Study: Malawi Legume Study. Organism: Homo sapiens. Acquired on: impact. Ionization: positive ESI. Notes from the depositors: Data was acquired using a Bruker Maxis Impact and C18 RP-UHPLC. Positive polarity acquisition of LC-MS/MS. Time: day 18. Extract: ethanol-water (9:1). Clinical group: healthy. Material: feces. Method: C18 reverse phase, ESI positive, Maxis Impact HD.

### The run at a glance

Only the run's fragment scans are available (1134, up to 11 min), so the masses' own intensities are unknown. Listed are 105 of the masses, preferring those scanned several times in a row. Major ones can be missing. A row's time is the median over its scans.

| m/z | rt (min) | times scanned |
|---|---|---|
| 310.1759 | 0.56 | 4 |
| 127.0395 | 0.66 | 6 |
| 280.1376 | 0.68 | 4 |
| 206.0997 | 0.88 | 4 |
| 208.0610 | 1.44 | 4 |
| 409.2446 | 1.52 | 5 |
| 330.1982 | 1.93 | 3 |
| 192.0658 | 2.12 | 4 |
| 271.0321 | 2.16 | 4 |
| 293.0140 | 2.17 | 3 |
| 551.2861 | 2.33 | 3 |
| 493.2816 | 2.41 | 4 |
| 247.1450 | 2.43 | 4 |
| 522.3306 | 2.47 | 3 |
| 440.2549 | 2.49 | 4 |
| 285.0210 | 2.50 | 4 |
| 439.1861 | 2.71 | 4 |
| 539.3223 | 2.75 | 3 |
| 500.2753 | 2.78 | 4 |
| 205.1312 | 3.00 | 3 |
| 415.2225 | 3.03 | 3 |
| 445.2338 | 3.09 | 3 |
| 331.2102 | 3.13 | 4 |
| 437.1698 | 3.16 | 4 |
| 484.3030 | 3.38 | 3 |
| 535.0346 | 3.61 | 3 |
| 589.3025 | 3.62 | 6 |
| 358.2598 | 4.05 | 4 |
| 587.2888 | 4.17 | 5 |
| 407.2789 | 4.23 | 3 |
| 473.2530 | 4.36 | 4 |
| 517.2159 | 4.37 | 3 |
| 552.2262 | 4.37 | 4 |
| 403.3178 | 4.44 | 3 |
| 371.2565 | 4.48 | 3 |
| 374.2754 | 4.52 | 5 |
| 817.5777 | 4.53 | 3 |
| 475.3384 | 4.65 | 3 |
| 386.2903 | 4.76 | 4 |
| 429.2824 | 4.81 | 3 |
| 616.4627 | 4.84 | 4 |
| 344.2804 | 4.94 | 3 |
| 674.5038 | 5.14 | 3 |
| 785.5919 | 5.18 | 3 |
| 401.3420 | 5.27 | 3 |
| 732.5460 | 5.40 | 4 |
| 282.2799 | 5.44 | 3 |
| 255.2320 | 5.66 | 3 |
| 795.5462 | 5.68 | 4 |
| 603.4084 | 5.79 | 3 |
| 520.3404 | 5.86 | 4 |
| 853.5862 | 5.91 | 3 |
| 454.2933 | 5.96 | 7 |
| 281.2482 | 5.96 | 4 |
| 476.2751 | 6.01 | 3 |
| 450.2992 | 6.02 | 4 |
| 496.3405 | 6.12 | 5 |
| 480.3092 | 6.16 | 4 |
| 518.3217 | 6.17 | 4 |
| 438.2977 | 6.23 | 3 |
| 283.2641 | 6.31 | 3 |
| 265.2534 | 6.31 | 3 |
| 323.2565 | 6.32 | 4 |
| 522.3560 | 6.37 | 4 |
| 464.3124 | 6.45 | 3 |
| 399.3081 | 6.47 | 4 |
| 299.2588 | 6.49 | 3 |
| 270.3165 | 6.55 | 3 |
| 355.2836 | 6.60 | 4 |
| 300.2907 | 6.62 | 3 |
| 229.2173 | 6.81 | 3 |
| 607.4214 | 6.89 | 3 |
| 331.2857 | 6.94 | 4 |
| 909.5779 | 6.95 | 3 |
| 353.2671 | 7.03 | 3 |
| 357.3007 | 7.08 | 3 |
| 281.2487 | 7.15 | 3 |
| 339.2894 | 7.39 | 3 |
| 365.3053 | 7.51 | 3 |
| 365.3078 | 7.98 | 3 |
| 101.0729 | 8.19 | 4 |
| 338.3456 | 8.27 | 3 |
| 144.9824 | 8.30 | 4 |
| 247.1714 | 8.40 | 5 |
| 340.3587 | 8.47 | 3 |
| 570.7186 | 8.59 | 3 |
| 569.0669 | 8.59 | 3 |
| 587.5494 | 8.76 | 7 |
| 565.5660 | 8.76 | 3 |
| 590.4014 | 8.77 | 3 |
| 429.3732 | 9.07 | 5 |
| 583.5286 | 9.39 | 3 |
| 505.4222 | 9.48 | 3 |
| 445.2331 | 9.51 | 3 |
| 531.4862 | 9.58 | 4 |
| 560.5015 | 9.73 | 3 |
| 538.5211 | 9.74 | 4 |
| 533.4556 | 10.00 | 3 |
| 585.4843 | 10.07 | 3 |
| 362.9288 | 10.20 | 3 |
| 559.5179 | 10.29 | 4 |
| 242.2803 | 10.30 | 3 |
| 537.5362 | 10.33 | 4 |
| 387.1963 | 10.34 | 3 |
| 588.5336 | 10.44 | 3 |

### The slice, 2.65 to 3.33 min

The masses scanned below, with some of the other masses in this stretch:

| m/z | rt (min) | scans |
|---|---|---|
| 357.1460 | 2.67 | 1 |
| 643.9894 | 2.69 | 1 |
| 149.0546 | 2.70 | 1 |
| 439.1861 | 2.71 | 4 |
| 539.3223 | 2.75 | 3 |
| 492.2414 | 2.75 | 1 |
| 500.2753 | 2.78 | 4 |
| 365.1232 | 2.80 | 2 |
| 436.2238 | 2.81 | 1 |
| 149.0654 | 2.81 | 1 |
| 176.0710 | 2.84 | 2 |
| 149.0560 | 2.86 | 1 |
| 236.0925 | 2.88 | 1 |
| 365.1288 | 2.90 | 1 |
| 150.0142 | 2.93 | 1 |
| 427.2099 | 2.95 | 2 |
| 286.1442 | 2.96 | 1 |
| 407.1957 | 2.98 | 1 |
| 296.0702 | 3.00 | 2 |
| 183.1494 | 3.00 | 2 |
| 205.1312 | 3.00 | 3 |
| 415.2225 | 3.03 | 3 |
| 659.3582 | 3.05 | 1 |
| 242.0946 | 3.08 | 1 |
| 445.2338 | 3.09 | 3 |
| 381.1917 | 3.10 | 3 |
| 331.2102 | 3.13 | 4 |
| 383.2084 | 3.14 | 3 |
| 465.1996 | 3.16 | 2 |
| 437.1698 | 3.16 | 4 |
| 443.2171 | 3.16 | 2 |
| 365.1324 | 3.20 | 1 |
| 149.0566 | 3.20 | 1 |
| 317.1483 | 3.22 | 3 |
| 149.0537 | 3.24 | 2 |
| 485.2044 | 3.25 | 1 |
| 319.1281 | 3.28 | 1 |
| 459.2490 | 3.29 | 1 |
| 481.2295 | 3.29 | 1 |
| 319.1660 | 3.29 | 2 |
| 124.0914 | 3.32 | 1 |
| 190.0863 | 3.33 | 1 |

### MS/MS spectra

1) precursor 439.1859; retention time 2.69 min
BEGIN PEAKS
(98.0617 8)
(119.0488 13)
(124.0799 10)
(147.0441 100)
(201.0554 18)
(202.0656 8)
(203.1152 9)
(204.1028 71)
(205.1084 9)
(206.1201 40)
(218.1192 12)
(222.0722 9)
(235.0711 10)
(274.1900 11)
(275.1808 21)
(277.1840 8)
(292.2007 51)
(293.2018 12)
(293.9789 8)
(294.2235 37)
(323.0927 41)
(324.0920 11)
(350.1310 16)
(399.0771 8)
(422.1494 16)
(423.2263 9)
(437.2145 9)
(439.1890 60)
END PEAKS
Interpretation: Best ion formula, uncertain: C24H27N2O6+. A better scan would help confirm this.
Peak assignments:
  119.0488 = C8H7O+
  147.0441 = C9H7O2+
  201.0554 = C12H9O3+
  202.0656 = C15H8N+
  204.1028 = C12H14NO2+
  218.1192 = C13H16NO2+
  235.0711 = C11H11N2O4+
  275.1808 = C21H23+
  323.0927 = C19H15O5+
  324.0920 = C21H12N2O2+•
  439.1890 = C24H27N2O6+ (precursor)

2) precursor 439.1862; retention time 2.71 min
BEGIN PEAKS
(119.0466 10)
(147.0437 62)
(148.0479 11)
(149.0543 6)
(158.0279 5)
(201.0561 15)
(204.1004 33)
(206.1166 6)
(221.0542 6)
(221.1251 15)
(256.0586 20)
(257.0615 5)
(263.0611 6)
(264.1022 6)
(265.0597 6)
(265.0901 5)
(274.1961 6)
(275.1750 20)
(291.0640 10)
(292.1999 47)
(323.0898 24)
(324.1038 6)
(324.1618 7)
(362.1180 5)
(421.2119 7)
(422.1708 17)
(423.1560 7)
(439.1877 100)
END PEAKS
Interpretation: Best ion formula, uncertain: C24H27N2O6+. A better scan would help confirm this.
Peak assignments:
  147.0437 = C9H7O2+
  201.0561 = C12H9O3+
  206.1166 = C12H16NO2+
  264.1022 = C17H14NO2+
  265.0597 = C15H9N2O3+
  275.1750 = C16H23N2O2+
  291.0640 = C18H11O4+
  323.0898 = C19H15O5+
  324.1038 = C22H14NO2+
  423.1560 = C23H23N2O6+ (loss of CH4)
  439.1877 = C24H27N2O6+ (precursor)

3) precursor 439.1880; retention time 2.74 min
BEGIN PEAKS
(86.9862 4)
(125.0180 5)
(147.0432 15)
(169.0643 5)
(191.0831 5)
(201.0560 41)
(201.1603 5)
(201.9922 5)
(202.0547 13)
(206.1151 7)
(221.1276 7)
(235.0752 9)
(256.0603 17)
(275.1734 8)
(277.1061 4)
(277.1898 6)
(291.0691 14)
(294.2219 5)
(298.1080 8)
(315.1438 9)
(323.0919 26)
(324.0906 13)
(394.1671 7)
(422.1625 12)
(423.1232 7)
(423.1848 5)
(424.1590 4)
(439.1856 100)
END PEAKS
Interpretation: Best ion formula, uncertain: C24H27N2O6+. A better scan would help confirm this.
Peak assignments:
  147.0432 = C9H7O2+
  169.0643 = C12H9O+
  201.0560 = C12H9O3+
  221.1276 = C12H17N2O2+
  235.0752 = C16H11O2+
  256.0603 = C14H10NO4+
  277.1061 = C15H17O5+
  298.1080 = C17H16NO4+
  323.0919 = C19H15O5+
  324.0906 = C21H12N2O2+•
  394.1671 = C23H24NO5+ (loss of CH3NO)
  422.1625 = C24H24NO6+ (loss of NH3)
  439.1856 = C24H27N2O6+ (precursor)

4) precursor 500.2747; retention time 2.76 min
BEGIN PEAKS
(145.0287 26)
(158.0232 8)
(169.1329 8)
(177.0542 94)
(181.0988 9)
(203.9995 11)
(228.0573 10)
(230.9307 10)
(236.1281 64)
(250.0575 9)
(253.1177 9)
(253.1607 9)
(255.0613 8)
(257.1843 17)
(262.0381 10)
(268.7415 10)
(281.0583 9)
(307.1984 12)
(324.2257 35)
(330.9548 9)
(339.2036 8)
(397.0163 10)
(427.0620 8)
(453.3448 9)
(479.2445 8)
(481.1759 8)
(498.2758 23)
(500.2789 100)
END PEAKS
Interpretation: Ion C27H38N3O6+, likely [M+H]+ of C27H37N3O6; structure open.
Peak assignments:
  145.0287 = C9H5O2+
  169.1329 = C9H17N2O+
  177.0542 = C10H9O3+
  236.1281 = C13H18NO3+
  253.1177 = C12H17N2O4+
  253.1607 = C18H21O+
  255.0613 = C10H11N2O6+
Candidates for C27H37N3O6 [M+H]+, with the chance of each:
  COc1cc(C=CC(=O)NCCCCNCCCNC(=O)CCc2ccc(O)c(OC)c2)ccc1O (in silico), p=0.09
  COc1cc(C=CC(=O)NCCCCNCCCNC(O)C=Cc2ccc(O)c(OC)c2)ccc1O, p=0.07
  none of these, p=0.84

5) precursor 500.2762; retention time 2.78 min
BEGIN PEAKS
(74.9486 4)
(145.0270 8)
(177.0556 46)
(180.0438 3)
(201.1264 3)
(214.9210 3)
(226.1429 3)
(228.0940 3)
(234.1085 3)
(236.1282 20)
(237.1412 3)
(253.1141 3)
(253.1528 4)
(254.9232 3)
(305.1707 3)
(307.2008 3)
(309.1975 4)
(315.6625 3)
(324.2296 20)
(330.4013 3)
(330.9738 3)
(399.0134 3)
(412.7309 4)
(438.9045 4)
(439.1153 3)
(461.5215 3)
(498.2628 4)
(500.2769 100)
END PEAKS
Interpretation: Ion C27H38N3O6+, likely [M+H]+ of C27H37N3O6; structure open.
Peak assignments:
  177.0556 = C10H9O3+
  226.1429 = C12H20NO3+
  234.1085 = C8H16N3O5+
  236.1282 = C13H18NO3+
  305.1707 = C13H25N2O6+
  307.2008 = C17H27N2O3+
  309.1975 = C20H25N2O+
  324.2296 = C17H30N3O3+
  500.2769 = C27H38N3O6+ (precursor)
Candidates for C27H37N3O6 [M+H]+, with the chance of each:
  COc1cc(C=CC(=O)NCCCCNCCCNC(=O)CCc2ccc(O)c(OC)c2)ccc1O (in silico), p=0.11
  COc1cc(C=CC(=O)NCCCCNCCCNC(O)C=Cc2ccc(O)c(OC)c2)ccc1O, p=0.09
  none of these, p=0.80

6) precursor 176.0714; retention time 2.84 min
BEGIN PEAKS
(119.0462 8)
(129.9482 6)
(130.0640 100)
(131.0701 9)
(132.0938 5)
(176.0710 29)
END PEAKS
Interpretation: Composition C10H10NO2+; not identified further. A better scan would help confirm this.

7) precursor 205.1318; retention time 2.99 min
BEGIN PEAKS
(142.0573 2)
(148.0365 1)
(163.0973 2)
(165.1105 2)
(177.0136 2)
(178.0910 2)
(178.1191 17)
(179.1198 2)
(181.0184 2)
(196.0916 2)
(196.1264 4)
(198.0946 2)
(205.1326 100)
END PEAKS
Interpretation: Composition C10H18N2NaO+; not identified further. A better scan would help confirm this.

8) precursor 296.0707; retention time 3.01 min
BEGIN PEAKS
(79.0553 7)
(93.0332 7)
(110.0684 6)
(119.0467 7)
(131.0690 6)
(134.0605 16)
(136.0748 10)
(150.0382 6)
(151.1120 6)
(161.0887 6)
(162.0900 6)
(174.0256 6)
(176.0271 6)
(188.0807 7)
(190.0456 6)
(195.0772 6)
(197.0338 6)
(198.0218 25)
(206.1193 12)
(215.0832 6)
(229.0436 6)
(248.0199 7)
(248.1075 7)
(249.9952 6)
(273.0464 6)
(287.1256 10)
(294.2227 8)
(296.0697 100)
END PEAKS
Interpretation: [M+H]+ of C12H13N3O4S; best candidate, uncertain: Acetyl-sulfamethoxazole, CC(=O)Nc1ccc(S(=O)(=O)Nc2cc(C)on2)cc1.

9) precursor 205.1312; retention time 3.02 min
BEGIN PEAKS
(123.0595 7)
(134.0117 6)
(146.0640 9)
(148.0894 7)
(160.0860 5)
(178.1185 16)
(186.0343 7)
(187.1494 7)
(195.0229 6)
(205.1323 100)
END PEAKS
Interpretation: Composition C10H18N2NaO+; not identified further. A better scan would help confirm this.

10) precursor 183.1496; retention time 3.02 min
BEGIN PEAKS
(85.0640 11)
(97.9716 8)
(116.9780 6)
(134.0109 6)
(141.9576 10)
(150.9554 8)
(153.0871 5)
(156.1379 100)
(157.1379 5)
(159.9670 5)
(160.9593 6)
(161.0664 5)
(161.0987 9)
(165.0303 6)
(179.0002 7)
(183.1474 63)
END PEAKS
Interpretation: Losses from the precursor: HCN to 156.1379. Formula candidates: C10H19N2O+ 0.18.

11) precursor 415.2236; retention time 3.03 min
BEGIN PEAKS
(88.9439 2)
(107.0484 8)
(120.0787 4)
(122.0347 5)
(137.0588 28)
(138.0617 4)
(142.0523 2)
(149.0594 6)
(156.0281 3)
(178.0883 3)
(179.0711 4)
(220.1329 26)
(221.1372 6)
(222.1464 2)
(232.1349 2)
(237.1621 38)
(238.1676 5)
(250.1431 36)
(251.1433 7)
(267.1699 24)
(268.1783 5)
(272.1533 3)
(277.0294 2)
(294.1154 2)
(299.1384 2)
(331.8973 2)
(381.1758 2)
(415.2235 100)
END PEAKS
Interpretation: Ion C23H31N2O5+, likely [M+H]+ of C23H30N2O5; structure open. Likely class: Phenols.
Peak assignments:
  107.0484 = C7H7O+
  137.0588 = C8H9O2+
  149.0594 = C9H9O2+
  179.0711 = C10H11O3+
  220.1329 = C13H18NO2+
  232.1349 = C14H18NO2+
  250.1431 = C14H20NO3+
  251.1433 = C18H19O+
  267.1699 = C14H23N2O3+
  268.1783 = C14H24N2O3+•
  299.1384 = C17H19N2O3+
  415.2235 = C23H31N2O5+ (precursor)
Candidates for C23H30N2O5 [M+H]+, with the chance of each:
  COc1cc(CCC(=O)NCCCCNC(=O)CCc2ccc(O)cc2)ccc1O (in silico), p=0.20
  none of these, p=0.80

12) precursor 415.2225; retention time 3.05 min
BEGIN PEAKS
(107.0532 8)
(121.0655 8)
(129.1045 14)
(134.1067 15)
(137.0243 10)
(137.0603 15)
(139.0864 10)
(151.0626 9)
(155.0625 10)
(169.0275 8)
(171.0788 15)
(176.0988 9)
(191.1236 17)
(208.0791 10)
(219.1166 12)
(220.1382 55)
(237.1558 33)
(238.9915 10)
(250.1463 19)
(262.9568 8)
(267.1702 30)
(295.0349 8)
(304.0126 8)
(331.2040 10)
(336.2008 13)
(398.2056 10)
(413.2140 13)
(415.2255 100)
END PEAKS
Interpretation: Best ion formula, uncertain: C23H31N2O5+. A better scan would help confirm this.

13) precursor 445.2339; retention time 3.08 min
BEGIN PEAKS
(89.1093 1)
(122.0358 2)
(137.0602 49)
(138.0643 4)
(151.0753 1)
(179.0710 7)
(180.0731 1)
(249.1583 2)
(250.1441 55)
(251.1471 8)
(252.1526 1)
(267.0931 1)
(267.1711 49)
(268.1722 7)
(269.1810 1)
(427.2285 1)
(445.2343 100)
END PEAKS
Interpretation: [M+H]+ of C24H32N2O6; best candidate, uncertain: JBIR-94, COc1cc(CCC(=O)NCCCCNC(=O)CCc2ccc(O)c(OC)c2)ccc1O.
Peak assignments:
  137.0602 = C8H9O2+
  179.0710 = C10H11O3+
  250.1441 = C14H20NO3+
  267.1711 = C14H23N2O3+
  445.2343 = C24H33N2O6+ (precursor)
Candidates for C24H32N2O6 [M+H]+, with the chance of each:
  JBIR-94, COc1cc(CCC(=O)NCCCCNC(=O)CCc2ccc(O)c(OC)c2)ccc1O, p=0.67
  none of these, p=0.33

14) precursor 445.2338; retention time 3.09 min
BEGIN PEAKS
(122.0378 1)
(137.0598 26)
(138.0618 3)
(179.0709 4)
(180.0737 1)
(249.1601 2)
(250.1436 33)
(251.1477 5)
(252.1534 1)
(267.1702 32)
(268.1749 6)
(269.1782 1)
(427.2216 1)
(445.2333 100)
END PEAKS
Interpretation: [M+H]+ of C24H32N2O6; best candidate, uncertain: JBIR-94, COc1cc(CCC(=O)NCCCCNC(=O)CCc2ccc(O)c(OC)c2)ccc1O.
Peak assignments:
  137.0598 = C8H9O2+
  179.0709 = C10H11O3+
  249.1601 = C14H21N2O2+
  250.1436 = C14H20NO3+
  267.1702 = C14H23N2O3+
  445.2333 = C24H33N2O6+ (precursor)
Candidates for C24H32N2O6 [M+H]+, with the chance of each:
  JBIR-94, COc1cc(CCC(=O)NCCCCNC(=O)CCc2ccc(O)c(OC)c2)ccc1O, p=0.67
  none of these, p=0.33

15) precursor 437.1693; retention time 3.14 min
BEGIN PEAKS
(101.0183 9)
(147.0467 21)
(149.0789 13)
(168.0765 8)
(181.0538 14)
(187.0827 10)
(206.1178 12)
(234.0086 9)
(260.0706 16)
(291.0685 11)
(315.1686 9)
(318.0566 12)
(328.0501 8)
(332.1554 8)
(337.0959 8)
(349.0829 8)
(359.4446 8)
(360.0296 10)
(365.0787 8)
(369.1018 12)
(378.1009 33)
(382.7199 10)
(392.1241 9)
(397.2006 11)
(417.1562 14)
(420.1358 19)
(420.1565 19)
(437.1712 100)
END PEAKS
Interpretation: Best ion formula, uncertain: C24H25N2O6+. A better scan would help confirm this.

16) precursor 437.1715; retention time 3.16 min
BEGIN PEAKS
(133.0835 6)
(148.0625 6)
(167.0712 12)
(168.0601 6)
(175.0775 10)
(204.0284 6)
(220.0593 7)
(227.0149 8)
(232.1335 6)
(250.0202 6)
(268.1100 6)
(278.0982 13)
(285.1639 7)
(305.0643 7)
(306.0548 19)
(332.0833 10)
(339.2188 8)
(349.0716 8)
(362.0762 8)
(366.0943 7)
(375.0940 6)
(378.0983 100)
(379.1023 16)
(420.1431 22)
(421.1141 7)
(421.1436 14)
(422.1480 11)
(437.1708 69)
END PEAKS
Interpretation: Best ion formula, uncertain: C24H25N2O6+. A better scan would help confirm this.
Peak assignments:
  167.0712 = C9H11O3+
  204.0284 = C10H6NO4+
  220.0593 = C11H10NO4+
  232.1335 = C14H18NO2+
  278.0982 = C21H12N+
  285.1639 = C22H21+
  349.0716 = C20H13O6+ (loss of C4H12N2)
  378.0983 = C21H16NO6+ (loss of C3H9N)
  420.1431 = C24H22NO6+ (loss of NH3)
  422.1480 = C23H22N2O6+•
  437.1708 = C24H25N2O6+ (precursor)

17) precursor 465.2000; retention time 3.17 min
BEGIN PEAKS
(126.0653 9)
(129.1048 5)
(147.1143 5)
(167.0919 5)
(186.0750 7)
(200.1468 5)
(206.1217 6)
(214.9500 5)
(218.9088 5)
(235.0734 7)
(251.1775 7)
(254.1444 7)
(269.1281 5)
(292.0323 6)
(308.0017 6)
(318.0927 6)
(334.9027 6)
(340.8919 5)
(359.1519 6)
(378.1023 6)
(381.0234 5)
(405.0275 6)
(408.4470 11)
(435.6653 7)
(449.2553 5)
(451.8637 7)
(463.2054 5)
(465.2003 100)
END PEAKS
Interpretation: Composition C24H30N2NaO6+; not identified further. Another ion of the same compound would help confirm this.

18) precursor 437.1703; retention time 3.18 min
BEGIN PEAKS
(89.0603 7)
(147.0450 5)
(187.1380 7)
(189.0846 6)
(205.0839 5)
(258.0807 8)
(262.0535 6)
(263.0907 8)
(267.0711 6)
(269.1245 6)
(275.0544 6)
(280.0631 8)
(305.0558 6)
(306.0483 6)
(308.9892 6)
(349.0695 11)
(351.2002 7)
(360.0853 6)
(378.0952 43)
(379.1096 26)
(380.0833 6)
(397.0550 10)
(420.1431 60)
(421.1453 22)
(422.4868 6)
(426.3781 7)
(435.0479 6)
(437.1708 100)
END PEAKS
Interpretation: Best ion formula, uncertain: C24H25N2O6+.
Peak assignments:
  147.0450 = C9H7O2+
  258.0807 = C17H10N2O+•
  263.0907 = C14H15O5+
  275.0544 = C14H11O6+
  305.0558 = C17H9N2O4+
  349.0695 = C20H13O6+ (loss of C4H12N2)
  360.0853 = C21H14NO5+
  378.0952 = C21H16NO6+ (loss of C3H9N)
  420.1431 = C24H22NO6+ (loss of NH3)
  437.1708 = C24H25N2O6+ (precursor)

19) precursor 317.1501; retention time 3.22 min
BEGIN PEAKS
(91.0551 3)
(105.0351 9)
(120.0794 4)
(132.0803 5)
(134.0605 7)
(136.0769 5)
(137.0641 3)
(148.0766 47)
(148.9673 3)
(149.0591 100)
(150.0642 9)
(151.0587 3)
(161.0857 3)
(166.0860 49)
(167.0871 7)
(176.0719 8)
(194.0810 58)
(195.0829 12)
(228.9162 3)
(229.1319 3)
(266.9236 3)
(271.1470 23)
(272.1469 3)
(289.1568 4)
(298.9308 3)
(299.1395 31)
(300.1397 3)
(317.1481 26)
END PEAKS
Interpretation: Composition C17H21N2O4+; not identified further. A better scan would help confirm this.
Peak assignments:
  132.0803 = C9H10N+
  134.0605 = C8H8NO+
  136.0769 = C8H10NO+
  148.0766 = C9H10NO+
  149.0591 = C9H9O2+
  166.0860 = C9H12NO2+
  176.0719 = C10H10NO2+
  194.0810 = C10H12NO3+
  289.1568 = C16H21N2O3+ (loss of CO)
  299.1395 = C17H19N2O3+ (loss of H2O)
  317.1481 = C17H21N2O4+ (precursor)

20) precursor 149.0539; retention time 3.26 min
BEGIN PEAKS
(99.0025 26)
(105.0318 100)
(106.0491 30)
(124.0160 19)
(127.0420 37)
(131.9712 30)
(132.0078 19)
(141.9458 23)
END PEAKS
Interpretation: Losses from the precursor: HNCO to 106.0491. Fragments with one fitting formula: 106.0491 C3H8NO3+.

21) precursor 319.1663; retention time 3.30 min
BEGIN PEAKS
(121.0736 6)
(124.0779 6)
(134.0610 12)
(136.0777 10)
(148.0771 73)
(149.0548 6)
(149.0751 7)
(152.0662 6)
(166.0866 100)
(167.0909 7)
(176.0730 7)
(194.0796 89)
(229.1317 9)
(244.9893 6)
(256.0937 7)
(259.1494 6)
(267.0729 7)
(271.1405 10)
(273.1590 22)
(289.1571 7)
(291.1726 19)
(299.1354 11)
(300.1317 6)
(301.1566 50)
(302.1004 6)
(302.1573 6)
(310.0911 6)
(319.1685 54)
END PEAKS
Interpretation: Losses from the precursor: H2O to 301.1566, CO to 291.1726.

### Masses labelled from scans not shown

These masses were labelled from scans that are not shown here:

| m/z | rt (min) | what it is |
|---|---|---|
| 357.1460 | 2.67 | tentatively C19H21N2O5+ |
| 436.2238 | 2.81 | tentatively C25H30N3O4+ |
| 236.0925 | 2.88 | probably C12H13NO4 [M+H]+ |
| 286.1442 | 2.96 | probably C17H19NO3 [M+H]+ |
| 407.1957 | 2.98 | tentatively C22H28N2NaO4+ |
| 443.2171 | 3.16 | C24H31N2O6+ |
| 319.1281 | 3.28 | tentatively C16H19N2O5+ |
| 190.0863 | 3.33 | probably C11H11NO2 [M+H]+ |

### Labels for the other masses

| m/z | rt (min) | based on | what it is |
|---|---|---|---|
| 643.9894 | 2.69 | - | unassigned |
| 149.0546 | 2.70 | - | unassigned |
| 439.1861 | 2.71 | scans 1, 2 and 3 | tentatively C24H27N2O6+ |
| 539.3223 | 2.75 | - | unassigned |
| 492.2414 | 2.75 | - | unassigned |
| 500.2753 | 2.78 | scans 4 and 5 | probably C27H37N3O6 [M+H]+ |
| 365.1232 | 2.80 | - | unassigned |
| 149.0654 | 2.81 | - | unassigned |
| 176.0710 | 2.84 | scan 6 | probably C10H10NO2+ |
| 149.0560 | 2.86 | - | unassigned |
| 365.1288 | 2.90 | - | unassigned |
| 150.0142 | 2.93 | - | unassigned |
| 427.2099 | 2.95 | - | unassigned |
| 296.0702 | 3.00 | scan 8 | tentatively Acetyl-sulfamethoxazole, C12H13N3O4S [M+H]+ |
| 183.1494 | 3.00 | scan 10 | unassigned |
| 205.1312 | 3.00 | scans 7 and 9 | probably C10H18N2NaO+ |
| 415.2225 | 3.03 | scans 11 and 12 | probably C23H30N2O5 [M+H]+ |
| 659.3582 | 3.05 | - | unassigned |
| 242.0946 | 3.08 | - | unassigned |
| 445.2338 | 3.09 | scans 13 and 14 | tentatively JBIR-94, C24H32N2O6 [M+H]+ |
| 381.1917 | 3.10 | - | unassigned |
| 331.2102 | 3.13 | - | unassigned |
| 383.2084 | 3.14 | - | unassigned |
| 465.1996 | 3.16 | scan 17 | probably C24H30N2NaO6+ |
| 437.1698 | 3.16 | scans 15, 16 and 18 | tentatively C24H25N2O6+ |
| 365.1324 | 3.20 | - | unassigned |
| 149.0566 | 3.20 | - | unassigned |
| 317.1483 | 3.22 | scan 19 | probably C17H21N2O4+ |
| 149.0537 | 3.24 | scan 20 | unassigned |
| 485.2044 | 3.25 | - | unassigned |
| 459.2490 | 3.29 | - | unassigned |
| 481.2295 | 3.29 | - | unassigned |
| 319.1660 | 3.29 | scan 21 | unassigned |
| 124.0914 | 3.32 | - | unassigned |